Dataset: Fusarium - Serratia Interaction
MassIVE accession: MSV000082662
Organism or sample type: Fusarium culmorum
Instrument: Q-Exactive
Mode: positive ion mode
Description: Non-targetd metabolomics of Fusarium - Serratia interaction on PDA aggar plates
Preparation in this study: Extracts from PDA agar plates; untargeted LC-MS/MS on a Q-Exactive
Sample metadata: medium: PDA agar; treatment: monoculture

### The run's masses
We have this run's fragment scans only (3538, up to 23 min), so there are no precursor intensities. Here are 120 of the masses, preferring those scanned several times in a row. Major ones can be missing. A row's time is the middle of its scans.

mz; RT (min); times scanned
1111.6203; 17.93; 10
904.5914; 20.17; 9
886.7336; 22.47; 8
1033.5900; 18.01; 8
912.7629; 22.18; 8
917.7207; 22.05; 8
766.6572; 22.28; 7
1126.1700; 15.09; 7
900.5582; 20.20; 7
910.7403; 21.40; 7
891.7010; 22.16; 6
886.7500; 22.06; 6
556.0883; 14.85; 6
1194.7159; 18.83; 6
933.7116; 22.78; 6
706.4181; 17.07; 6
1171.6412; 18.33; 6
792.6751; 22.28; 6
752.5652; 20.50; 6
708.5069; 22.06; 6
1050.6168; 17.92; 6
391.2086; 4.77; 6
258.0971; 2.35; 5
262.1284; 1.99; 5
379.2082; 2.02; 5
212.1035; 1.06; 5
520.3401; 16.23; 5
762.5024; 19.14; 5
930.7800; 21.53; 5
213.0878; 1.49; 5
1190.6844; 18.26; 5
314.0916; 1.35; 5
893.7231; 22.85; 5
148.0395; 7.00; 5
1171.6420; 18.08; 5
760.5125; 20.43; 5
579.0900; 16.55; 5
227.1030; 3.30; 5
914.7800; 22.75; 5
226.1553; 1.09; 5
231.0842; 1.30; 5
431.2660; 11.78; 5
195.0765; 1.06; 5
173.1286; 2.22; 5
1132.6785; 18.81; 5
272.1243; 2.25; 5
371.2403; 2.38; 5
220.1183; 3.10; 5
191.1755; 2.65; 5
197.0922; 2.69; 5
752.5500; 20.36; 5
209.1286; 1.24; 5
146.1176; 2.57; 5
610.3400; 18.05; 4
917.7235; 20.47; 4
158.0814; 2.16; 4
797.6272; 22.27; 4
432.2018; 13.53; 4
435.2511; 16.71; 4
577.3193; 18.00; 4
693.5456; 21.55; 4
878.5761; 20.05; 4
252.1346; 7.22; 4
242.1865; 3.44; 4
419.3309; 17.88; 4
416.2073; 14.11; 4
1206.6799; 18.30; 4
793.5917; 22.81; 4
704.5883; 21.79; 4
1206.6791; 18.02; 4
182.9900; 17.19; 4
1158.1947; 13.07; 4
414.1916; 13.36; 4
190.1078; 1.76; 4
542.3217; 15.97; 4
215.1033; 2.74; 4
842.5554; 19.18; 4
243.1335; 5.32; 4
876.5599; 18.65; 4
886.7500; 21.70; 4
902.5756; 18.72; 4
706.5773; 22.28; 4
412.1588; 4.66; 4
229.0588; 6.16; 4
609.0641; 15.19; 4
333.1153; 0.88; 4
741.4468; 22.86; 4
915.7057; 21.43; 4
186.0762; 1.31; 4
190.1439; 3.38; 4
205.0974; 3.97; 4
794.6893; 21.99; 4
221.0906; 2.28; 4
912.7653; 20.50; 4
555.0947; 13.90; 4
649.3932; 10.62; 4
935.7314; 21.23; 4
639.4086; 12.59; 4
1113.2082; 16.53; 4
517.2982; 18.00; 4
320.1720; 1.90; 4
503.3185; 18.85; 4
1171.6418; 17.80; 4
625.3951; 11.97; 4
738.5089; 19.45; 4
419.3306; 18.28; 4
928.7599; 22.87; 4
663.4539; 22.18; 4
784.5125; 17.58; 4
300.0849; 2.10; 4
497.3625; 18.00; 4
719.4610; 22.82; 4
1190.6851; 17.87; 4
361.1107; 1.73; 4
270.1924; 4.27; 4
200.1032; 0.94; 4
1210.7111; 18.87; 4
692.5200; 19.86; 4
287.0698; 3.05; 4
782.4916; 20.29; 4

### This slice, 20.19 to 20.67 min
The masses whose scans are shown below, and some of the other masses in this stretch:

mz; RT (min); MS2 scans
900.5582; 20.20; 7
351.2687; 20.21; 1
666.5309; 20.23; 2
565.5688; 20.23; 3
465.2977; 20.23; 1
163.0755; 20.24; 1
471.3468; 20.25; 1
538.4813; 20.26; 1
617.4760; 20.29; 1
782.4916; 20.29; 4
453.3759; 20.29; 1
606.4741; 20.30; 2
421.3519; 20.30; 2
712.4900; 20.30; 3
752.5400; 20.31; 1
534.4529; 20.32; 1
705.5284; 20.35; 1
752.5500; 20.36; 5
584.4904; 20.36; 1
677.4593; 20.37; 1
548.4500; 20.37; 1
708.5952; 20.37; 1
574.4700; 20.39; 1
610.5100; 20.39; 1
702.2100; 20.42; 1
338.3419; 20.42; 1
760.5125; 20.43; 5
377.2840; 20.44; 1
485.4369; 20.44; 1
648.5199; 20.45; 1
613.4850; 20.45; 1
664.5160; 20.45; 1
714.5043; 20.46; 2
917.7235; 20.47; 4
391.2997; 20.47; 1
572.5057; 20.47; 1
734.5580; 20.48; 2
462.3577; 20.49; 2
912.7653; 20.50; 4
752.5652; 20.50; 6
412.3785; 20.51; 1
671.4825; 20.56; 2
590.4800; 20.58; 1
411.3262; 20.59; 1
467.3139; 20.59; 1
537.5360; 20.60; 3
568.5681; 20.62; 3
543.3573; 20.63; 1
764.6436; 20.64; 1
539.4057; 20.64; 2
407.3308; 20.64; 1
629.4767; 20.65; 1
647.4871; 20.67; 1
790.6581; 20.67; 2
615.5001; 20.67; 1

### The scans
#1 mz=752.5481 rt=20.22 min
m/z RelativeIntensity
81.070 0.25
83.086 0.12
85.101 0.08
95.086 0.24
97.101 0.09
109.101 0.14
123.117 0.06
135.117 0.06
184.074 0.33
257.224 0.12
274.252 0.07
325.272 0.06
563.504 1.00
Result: Ion formula probably C39H79NO10P+. Estimated probability 0.58.
Annotated peaks:
m/z 81.070 C6H9+
m/z 83.086 C6H11+
m/z 85.101 C6H13+
m/z 95.086 C7H11+
m/z 97.101 C7H13+
m/z 109.101 C8H13+
m/z 123.117 C9H15+
m/z 135.117 C10H15+
m/z 184.074 C5H15NO4P+
m/z 274.252 C19H32N+
m/z 325.272 C20H37O3+
m/z 563.504 C36H67O4+

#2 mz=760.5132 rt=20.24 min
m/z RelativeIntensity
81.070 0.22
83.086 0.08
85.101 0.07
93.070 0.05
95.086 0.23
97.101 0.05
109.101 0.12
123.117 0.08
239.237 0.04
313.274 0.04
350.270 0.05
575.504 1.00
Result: [M+H]+ of PS 34:2, C40H74NO10P (rule-based lipid annotation).
Annotated peaks:
m/z 81.070 C6H9+
m/z 83.086 C6H11+
m/z 85.101 C6H13+
m/z 93.070 C7H9+
m/z 95.086 C7H11+
m/z 97.101 C7H13+
m/z 109.101 C8H13+
m/z 123.117 C9H15+
m/z 239.237 C16H31O+
m/z 313.274 C19H37O3+
m/z 350.270 C21H36NO3+
m/z 575.504 C37H67O4+

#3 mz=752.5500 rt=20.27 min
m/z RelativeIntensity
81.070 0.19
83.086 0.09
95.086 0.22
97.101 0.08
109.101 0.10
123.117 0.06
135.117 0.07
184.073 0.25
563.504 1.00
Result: Ion formula probably C39H79NO10P+. Estimated probability 0.58.
Annotated peaks:
m/z 81.070 C6H9+
m/z 83.086 C6H11+
m/z 95.086 C7H11+
m/z 97.101 C7H13+
m/z 109.101 C8H13+
m/z 123.117 C9H15+
m/z 135.117 C10H15+
m/z 184.073 C5H15NO4P+
m/z 563.504 C36H67O4+

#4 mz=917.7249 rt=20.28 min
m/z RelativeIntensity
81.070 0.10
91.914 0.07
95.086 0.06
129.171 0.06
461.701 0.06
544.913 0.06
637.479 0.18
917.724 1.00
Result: Ion formula probably C57H98NaO7+.
Annotated peaks:
m/z 81.070 C6H9+
m/z 95.086 C7H11+
m/z 637.479 C39H66NaO5+
m/z 917.724 C57H98NaO7+ precursor

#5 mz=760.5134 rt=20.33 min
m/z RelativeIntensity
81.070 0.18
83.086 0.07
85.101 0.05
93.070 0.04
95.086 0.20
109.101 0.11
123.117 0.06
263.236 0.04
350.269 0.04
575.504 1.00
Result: Level 3: PS 34:2 | C40H74NO10P | [M+H]+. Only the total of carbons and double bonds is known.
Annotated peaks:
m/z 81.070 C6H9+
m/z 83.086 C6H11+
m/z 85.101 C6H13+
m/z 93.070 C7H9+
m/z 95.086 C7H11+
m/z 109.101 C8H13+
m/z 123.117 C9H15+
m/z 263.236 C18H31O+
m/z 350.269 C21H36NO3+
m/z 575.504 C37H67O4+

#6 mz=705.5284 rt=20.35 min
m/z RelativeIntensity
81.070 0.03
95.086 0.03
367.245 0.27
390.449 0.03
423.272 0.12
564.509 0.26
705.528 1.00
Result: Ion formula probably C38H75NO8P+. The selected precursor is its M+1 isotope peak.

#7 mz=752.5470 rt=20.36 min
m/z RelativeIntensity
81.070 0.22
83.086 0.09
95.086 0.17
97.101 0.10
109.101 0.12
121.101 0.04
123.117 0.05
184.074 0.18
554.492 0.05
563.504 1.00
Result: PG 33:1, C39H75O10P, [M+NH4]+; phosphatidylglycerol (or its isomer BMP) by its class-specific fragments. Only the total of carbons and double bonds is known.
Annotated peaks:
m/z 81.070 C6H9+
m/z 83.086 C6H11+
m/z 95.086 C7H11+
m/z 97.101 C7H13+
m/z 109.101 C8H13+
m/z 121.101 C9H13+
m/z 123.117 C9H15+
m/z 554.492 C37H64NO2+
m/z 563.504 C36H67O4+

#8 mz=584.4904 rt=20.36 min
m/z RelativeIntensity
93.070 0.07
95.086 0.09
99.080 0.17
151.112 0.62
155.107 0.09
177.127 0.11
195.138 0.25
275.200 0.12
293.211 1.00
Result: Tentative formulas, best first: C34H66NO6+ 0.72. The first would be C34H62O6 as [M+NH4]+. If C34H66NO6+: assigned product ions: 293.211 C18H29O3+, 275.200 C18H27O2+, 195.138 C12H19O2+, 177.127 C12H17O+, 155.107 C9H15O2+, 151.112 C10H15O+, 99.080 C6H11O+, 95.086 C7H11+, 93.070 C7H9+.

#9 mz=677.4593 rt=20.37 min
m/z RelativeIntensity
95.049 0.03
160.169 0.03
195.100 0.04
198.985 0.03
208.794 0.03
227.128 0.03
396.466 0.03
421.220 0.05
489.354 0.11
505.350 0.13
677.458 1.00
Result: Ion formula probably C37H66NaO9+.
Annotated peaks:
m/z 95.049 C6H7O+
m/z 195.100 C9H16NaO3+
m/z 198.985 C5H4NaO7+
m/z 227.128 C12H19O4+
m/z 421.220 C21H34NaO7+
m/z 489.354 C28H50NaO5+
m/z 677.458 C37H66NaO9+ precursor

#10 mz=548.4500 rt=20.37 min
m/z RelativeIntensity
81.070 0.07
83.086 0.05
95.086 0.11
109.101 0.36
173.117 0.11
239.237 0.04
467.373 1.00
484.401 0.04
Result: Ion C30H62NO7+, likely [M+NH4]+ of C30H58O7; structure open. Estimated probability 0.96.
Annotated peaks:
m/z 81.070 C6H9+
m/z 83.086 C6H11+
m/z 95.086 C7H11+
m/z 109.101 C8H13+
m/z 173.117 C9H17O3+
m/z 239.237 C16H31O+
m/z 467.373 C28H51O5+
m/z 484.401 C28H54NO5+

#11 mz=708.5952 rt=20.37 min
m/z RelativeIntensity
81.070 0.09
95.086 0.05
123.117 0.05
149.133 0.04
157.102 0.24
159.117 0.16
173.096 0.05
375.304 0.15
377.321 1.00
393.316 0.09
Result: Ion C46H78NO4+, likely [M+NH4]+ of C46H74O4; structure open. Estimated probability 0.97.
Candidates for C46H74O4 [M+NH4]+, with the chance of each:
24% CCCCCC=CCC=CCCCCCCCC(=O)OC1CCC2(C)C3CCC4(C)C(C(C)C=CC(C)C(C)C)CCC4C34C=CC2(C1)OO4
4% Erinarol C, CCC=CCC=CCC=CCCCCCCCC(=O)OC1C=C2C3CCC(C(C)C=CC(C)C(C)C)C3(C)CCC2C2(C)CCC(O)CC12O
72% not listed
Annotated peaks:
m/z 81.070 C6H9+
m/z 95.086 C7H11+
m/z 123.117 C9H15+
m/z 149.133 C11H17+
m/z 157.102 C12H13+
m/z 159.117 C12H15+
m/z 173.096 C12H13O+
m/z 375.304 C28H39+
m/z 377.321 C28H41+
m/z 393.316 C28H41O+

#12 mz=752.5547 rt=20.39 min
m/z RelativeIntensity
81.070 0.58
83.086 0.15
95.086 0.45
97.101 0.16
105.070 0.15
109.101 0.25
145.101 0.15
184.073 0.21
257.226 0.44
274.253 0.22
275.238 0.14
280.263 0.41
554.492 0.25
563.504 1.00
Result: Small ions: 145.101 C11H13+, 109.101 C8H13+, 105.070 C8H9+, 97.101 C7H13+, 95.086 C7H11+, 83.086 C6H11+, 81.070 C6H9+.

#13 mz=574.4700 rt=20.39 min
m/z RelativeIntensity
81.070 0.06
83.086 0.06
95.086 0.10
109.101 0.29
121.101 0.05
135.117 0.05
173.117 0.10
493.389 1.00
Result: Ion C32H64NO7+, likely [M+NH4]+ of C32H60O7; structure open. Estimated probability 0.95. Class: Glycerolipids.
Annotated peaks:
m/z 81.070 C6H9+
m/z 83.086 C6H11+
m/z 95.086 C7H11+
m/z 109.101 C8H13+
m/z 121.101 C9H13+
m/z 135.117 C10H15+
m/z 173.117 C9H17O3+
m/z 493.389 C30H53O5+

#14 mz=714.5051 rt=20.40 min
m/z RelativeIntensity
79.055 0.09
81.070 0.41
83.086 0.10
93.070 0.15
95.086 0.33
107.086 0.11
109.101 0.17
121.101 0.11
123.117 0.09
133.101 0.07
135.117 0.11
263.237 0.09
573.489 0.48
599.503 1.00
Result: Lipid: PE 34:3 (C39H72NO8P, [M+H]+).
Annotated peaks:
m/z 79.055 C6H7+
m/z 81.070 C6H9+
m/z 83.086 C6H11+
m/z 93.070 C7H9+
m/z 95.086 C7H11+
m/z 107.086 C8H11+
m/z 109.101 C8H13+
m/z 121.101 C9H13+
m/z 123.117 C9H15+
m/z 133.101 C10H13+
m/z 135.117 C10H15+
m/z 263.237 C18H31O+
m/z 573.489 C37H65O4+

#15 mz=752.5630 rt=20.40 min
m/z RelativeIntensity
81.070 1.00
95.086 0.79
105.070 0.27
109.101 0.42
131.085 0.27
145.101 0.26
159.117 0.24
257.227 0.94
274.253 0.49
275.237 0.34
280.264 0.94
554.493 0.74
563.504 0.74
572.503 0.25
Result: Probably HexCer 37:4;O3, C43H77NO9, as [M+H]+. Estimated probability 0.72.
Annotated peaks:
m/z 81.070 C6H9+
m/z 95.086 C7H11+
m/z 105.070 C8H9+
m/z 109.101 C8H13+
m/z 131.085 C10H11+
m/z 145.101 C11H13+
m/z 159.117 C12H15+
m/z 257.227 C19H29+
m/z 274.253 C19H32N+
m/z 275.237 C19H31O+
m/z 280.264 C18H34NO+
m/z 554.493 C37H64NO2+
m/z 563.504 C36H67O4+
m/z 572.503 C37H66NO3+

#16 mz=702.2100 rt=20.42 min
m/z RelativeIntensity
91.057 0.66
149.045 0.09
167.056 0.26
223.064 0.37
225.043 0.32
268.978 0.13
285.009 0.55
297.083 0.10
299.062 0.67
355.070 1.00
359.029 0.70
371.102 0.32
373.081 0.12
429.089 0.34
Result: Reads as siloxane background ion. Estimated probability 0.95.

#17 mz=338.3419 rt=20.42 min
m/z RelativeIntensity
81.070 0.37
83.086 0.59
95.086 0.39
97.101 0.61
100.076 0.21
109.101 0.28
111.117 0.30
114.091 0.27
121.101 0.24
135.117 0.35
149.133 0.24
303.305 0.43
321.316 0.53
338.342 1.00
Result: Ion C22H44NO+, likely [M+H]+ of C22H43NO; structure open. Estimated probability 0.94.
Annotated peaks:
m/z 81.070 C6H9+
m/z 83.086 C6H11+
m/z 95.086 C7H11+
m/z 97.101 C7H13+
m/z 100.076 C5H10NO+
m/z 109.101 C8H13+
m/z 111.117 C8H15+
m/z 114.091 C6H12NO+
m/z 121.101 C9H13+
m/z 135.117 C10H15+
m/z 149.133 C11H17+
m/z 303.305 C22H39+
m/z 321.316 C22H41O+
m/z 338.342 C22H44NO+ precursor

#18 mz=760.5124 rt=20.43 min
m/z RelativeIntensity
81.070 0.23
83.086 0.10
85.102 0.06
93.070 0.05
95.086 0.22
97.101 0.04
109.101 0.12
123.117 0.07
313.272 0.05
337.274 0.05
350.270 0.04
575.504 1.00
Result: phosphatidylserine; PS 34:2; C40H74NO10P; [M+H]+.
Annotated peaks:
m/z 81.070 C6H9+
m/z 83.086 C6H11+
m/z 85.102 C6H13+
m/z 93.070 C7H9+
m/z 95.086 C7H11+
m/z 97.101 C7H13+
m/z 109.101 C8H13+
m/z 123.117 C9H15+
m/z 313.272 C19H37O3+
m/z 337.274 C21H37O3+
m/z 350.270 C21H36NO3+
m/z 575.504 C37H67O4+

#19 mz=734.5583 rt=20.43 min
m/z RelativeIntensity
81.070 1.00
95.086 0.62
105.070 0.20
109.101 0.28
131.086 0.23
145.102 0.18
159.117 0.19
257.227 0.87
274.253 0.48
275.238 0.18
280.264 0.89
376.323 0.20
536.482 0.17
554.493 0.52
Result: Probably HexCer 37:4;O3, C43H77NO9, as [M+H-H2O]+. Estimated probability 0.83.
Annotated peaks:
m/z 81.070 C6H9+
m/z 95.086 C7H11+
m/z 105.070 C8H9+
m/z 109.101 C8H13+
m/z 131.086 C10H11+
m/z 145.102 C11H13+
m/z 159.117 C12H15+
m/z 257.227 C19H29+
m/z 274.253 C19H32N+
m/z 275.238 C19H31O+
m/z 280.264 C18H34NO+
m/z 376.323 C24H42NO2+
m/z 536.482 C37H62NO+
m/z 554.493 C37H64NO2+

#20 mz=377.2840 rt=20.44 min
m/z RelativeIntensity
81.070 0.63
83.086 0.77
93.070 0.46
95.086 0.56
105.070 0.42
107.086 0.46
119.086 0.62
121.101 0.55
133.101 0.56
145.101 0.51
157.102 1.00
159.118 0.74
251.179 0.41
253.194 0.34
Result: Ion C27H37O+, likely [M+H-2H2O]+ of C27H40O3; structure open. Estimated probability 0.88. Class: Steroids and steroid derivatives.
Candidates for C27H40O3 [M+H-2H2O]+, with the chance of each:
46% Calcipotriol, C=C1C(=CC=C2CCCC3(C)C2CCC3C(C)C=CC(O)C2CC2)CC(O)CC1O
54% not listed
Annotated peaks:
m/z 81.070 C6H9+
m/z 83.086 C6H11+
m/z 93.070 C7H9+
m/z 95.086 C7H11+
m/z 105.070 C8H9+
m/z 107.086 C8H11+
m/z 119.086 C9H11+
m/z 121.101 C9H13+
m/z 133.101 C10H13+
m/z 145.101 C11H13+
m/z 157.102 C12H13+
m/z 159.118 C12H15+
m/z 251.179 C19H23+

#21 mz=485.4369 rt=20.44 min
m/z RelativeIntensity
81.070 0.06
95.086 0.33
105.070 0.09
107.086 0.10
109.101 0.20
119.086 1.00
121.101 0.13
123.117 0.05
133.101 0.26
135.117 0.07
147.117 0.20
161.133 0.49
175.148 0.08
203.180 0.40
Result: Tentative formulas, best first: C33H57O2+ 0.87. If C33H57O2+: assigned ions: 203.180 C15H23+, 175.148 C13H19+, 161.133 C12H17+, 147.117 C11H15+, 135.117 C10H15+, 133.101 C10H13+, 123.117 C9H15+, 121.101 C9H13+, 119.086 C9H11+, 109.101 C8H13+, 107.086 C8H11+, 105.070 C8H9+, 95.086 C7H11+, 81.070 C6H9+.

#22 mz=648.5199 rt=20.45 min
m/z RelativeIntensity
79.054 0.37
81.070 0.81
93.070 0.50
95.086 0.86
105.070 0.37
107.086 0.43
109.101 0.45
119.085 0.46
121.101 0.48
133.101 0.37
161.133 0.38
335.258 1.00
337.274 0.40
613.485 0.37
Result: Ion formula probably C39H70NO6+.
Annotated peaks:
m/z 79.054 C6H7+
m/z 81.070 C6H9+
m/z 93.070 C7H9+
m/z 95.086 C7H11+
m/z 105.070 C8H9+
m/z 107.086 C8H11+
m/z 109.101 C8H13+
m/z 119.085 C9H11+
m/z 121.101 C9H13+
m/z 133.101 C10H13+
m/z 161.133 C12H17+
m/z 335.258 C21H35O3+
m/z 337.274 C21H37O3+
m/z 613.485 C39H65O5+

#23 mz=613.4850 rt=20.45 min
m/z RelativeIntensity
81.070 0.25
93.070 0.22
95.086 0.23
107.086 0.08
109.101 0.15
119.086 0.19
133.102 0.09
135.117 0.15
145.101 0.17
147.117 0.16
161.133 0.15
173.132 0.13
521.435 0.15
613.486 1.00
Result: The ion is C39H65O5+. Estimated probability 1.00. Class: Glycerolipids.
Annotated peaks:
m/z 81.070 C6H9+
m/z 93.070 C7H9+
m/z 95.086 C7H11+
m/z 107.086 C8H11+
m/z 109.101 C8H13+
m/z 119.086 C9H11+
m/z 133.102 C10H13+
m/z 135.117 C10H15+
m/z 145.101 C11H13+
m/z 147.117 C11H15+
m/z 161.133 C12H17+
m/z 173.132 C13H17+
m/z 521.435 C36H57O2+
m/z 613.486 C39H65O5+ precursor

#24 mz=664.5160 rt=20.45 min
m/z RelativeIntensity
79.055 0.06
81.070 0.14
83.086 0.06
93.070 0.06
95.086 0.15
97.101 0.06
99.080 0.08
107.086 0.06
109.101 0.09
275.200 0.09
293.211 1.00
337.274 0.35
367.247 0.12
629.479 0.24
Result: Ion formula probably C39H70NO7+.
Annotated peaks:
m/z 79.055 C6H7+
m/z 81.070 C6H9+
m/z 83.086 C6H11+
m/z 93.070 C7H9+
m/z 95.086 C7H11+
m/z 97.101 C7H13+
m/z 99.080 C6H11O+
m/z 107.086 C8H11+
m/z 109.101 C8H13+
m/z 275.200 C18H27O2+
m/z 293.211 C18H29O3+
m/z 337.274 C21H37O3+
m/z 367.247 C21H35O5+
m/z 629.479 C39H65O6+

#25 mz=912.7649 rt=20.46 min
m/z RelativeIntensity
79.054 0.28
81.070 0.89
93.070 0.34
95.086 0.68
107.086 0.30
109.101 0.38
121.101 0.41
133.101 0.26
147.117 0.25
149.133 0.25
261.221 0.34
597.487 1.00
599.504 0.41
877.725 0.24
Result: The ion is C55H103NNaO7+. This ion alone may not settle the call. Estimated probability 0.95.
Annotated peaks:
m/z 79.054 C6H7+
m/z 81.070 C6H9+
m/z 93.070 C7H9+
m/z 95.086 C7H11+
m/z 107.086 C8H11+
m/z 109.101 C8H13+
m/z 121.101 C9H13+
m/z 133.101 C10H13+
m/z 147.117 C11H15+
m/z 149.133 C11H17+
m/z 261.221 C18H29O+
m/z 597.487 C37H66NaO4+

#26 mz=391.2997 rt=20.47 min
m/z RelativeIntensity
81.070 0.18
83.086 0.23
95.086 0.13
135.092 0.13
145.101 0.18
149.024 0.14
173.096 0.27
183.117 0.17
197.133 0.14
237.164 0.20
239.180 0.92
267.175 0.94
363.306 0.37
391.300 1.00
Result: Ion formula probably C28H39O+. Estimated probability 0.69.
Annotated peaks:
m/z 81.070 C6H9+
m/z 83.086 C6H11+
m/z 95.086 C7H11+
m/z 145.101 C11H13+
m/z 173.096 C12H13O+
m/z 183.117 C14H15+
m/z 197.133 C15H17+
m/z 237.164 C18H21+
m/z 239.180 C18H23+
m/z 267.175 C19H23O+
m/z 363.306 C27H39+
m/z 391.300 C28H39O+ precursor

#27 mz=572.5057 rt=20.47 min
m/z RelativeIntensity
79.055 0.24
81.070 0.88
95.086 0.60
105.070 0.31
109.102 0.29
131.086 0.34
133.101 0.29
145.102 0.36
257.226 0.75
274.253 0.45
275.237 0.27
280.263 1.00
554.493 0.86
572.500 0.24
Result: Ion formula probably C37H66NO3+. Estimated probability 0.78.
Annotated peaks:
m/z 79.055 C6H7+
m/z 81.070 C6H9+
m/z 95.086 C7H11+
m/z 105.070 C8H9+
m/z 109.102 C8H13+
m/z 131.086 C10H11+
m/z 133.101 C10H13+
m/z 145.102 C11H13+
m/z 257.226 C19H29+
m/z 274.253 C19H32N+
m/z 275.237 C19H31O+
m/z 280.263 C18H34NO+
m/z 554.493 C37H64NO2+
m/z 572.500 C37H66NO3+ precursor

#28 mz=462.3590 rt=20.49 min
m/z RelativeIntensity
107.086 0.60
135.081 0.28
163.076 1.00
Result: The ion is C28H48NO4+. Estimated probability 0.97.
Annotated peaks:
m/z 107.086 C8H11+
m/z 135.081 C9H11O+
m/z 163.076 C10H11O2+

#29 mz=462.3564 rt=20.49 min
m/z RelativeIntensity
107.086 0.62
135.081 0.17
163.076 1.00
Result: The ion is C28H48NO4+. Estimated probability 0.97.
Annotated peaks:
m/z 107.086 C8H11+
m/z 135.081 C9H11O+
m/z 163.076 C10H11O2+

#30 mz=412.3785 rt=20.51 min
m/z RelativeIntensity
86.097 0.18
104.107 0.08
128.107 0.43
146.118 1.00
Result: Ion C25H50NO3+, likely [M+H]+ of C25H49NO3; structure open. Estimated probability 0.96. Class: Fatty Acyls.
Annotated peaks:
m/z 86.097 C5H12N+
m/z 104.107 C5H14NO+
m/z 128.107 C7H14NO+
m/z 146.118 C7H16NO2+

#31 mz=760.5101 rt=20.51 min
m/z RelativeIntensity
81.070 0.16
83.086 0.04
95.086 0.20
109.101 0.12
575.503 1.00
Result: Level 3: PS 34:2 | C40H74NO10P | [M+H]+. Only the total of carbons and double bonds is known.
Annotated peaks:
m/z 81.070 C6H9+
m/z 83.086 C6H11+
m/z 95.086 C7H11+
m/z 109.101 C8H13+
m/z 575.503 C37H67O4+

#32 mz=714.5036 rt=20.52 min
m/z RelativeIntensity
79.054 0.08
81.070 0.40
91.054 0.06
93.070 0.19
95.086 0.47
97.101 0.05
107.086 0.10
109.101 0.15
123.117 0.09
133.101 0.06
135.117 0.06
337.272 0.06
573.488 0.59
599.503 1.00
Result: PE 34:3, C39H72NO8P, [M+H]+; phosphatidylethanolamine by its class-specific fragments. Sum composition; the individual chains are not resolved.
Annotated peaks:
m/z 79.054 C6H7+
m/z 81.070 C6H9+
m/z 91.054 C7H7+
m/z 93.070 C7H9+
m/z 95.086 C7H11+
m/z 97.101 C7H13+
m/z 107.086 C8H11+
m/z 109.101 C8H13+
m/z 123.117 C9H15+
m/z 133.101 C10H13+
m/z 135.117 C10H15+
m/z 337.272 C21H37O3+
m/z 573.488 C37H65O4+

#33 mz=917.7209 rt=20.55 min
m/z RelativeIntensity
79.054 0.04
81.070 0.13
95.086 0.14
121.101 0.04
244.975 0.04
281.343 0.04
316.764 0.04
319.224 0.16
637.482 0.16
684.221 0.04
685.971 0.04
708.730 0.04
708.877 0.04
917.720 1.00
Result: Ion formula probably C57H98NaO7+.
Annotated peaks:
m/z 79.054 C6H7+
m/z 81.070 C6H9+
m/z 95.086 C7H11+
m/z 121.101 C9H13+
m/z 319.224 C18H32NaO3+
m/z 917.720 C57H98NaO7+ precursor

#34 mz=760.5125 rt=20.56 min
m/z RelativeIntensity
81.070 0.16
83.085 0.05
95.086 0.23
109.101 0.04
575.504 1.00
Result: Lipid: PS 34:2 (C40H74NO10P, [M+H]+). Sum composition; the individual chains are not resolved.
Annotated peaks:
m/z 81.070 C6H9+
m/z 83.085 C6H11+
m/z 95.086 C7H11+
m/z 109.101 C8H13+
m/z 575.504 C37H67O4+

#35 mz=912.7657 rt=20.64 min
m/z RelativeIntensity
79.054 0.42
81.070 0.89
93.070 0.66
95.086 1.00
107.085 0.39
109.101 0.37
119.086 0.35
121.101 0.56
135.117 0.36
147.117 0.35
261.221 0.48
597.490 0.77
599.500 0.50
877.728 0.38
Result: Ion C57H102NO7+, likely [M+NH4]+ of C57H98O7; structure open. Estimated probability 0.91. Class: Glycerolipids.
Annotated peaks:
m/z 79.054 C6H7+
m/z 81.070 C6H9+
m/z 93.070 C7H9+
m/z 95.086 C7H11+
m/z 107.085 C8H11+
m/z 109.101 C8H13+
m/z 119.086 C9H11+
m/z 121.101 C9H13+
m/z 135.117 C10H15+
m/z 147.117 C11H15+
m/z 261.221 C18H29O+
m/z 597.490 C39H65O4+
m/z 877.728 C57H97O6+

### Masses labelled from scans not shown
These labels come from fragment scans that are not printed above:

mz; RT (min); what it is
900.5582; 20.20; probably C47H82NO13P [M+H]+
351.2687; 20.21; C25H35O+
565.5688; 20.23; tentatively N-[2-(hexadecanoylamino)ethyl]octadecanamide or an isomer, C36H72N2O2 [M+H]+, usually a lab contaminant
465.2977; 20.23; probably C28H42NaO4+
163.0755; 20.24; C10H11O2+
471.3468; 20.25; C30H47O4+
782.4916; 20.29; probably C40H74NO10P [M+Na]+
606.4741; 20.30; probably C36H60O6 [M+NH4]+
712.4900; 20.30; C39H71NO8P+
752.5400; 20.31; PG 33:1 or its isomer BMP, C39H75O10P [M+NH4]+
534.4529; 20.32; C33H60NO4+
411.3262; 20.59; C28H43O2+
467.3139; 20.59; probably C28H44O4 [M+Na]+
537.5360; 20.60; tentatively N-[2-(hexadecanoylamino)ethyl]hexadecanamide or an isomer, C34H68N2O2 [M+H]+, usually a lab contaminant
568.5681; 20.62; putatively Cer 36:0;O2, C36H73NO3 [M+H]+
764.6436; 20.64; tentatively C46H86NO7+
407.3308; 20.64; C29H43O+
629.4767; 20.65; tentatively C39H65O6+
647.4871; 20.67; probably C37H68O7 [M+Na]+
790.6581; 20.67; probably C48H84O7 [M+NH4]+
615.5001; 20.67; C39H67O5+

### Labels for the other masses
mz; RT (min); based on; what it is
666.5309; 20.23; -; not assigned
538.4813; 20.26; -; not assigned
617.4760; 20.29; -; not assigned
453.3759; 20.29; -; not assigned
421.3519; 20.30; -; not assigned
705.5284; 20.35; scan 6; perhaps an isotope peak of C38H75NO8P+
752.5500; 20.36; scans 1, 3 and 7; PG 33:1 or its isomer BMP, C39H75O10P [M+NH4]+
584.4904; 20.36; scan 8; not assigned
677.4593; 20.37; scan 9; tentatively C37H66NaO9+
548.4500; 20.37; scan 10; probably C30H58O7 [M+NH4]+
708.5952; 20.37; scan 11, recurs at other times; probably C46H74O4 [M+NH4]+ (perhaps background, or a peak's tail)
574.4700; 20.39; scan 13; probably C32H60O7 [M+NH4]+
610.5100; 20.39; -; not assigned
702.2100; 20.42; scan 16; probably a siloxane background ion
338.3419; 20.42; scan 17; probably C22H43NO [M+H]+
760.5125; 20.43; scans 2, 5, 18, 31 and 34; PS 34:2, C40H74NO10P [M+H]+
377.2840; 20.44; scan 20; probably C27H40O3 [M+H-2H2O]+
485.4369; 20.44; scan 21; not assigned
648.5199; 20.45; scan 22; tentatively C39H70NO6+
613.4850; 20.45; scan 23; C39H65O5+
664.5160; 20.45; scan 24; tentatively C39H70NO7+
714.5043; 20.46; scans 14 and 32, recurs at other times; PE 34:3, C39H72NO8P [M+H]+ (perhaps background, or a peak's tail)
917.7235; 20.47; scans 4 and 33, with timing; probably [M+Na]+ of the molecule that gives 912.7653 (C57H98O7)
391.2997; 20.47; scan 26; tentatively C28H39O+
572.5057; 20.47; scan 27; tentatively C37H66NO3+
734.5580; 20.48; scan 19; likely HexCer 37:4;O3, C43H77NO9 [M+H-H2O]+
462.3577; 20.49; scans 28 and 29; C28H48NO4+
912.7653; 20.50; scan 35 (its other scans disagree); probably C57H98O7 [M+NH4]+
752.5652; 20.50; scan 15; likely HexCer 37:4;O3, C43H77NO9 [M+H]+
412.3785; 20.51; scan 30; probably C25H49NO3 [M+H]+
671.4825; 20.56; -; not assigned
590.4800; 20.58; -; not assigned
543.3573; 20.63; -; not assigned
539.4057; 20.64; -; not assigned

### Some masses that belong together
- At 20.50 min, 2 masses probably come from one molecule, C57H98O7: 912.7653 [M+NH4]+ and 917.7235 [M+Na]+.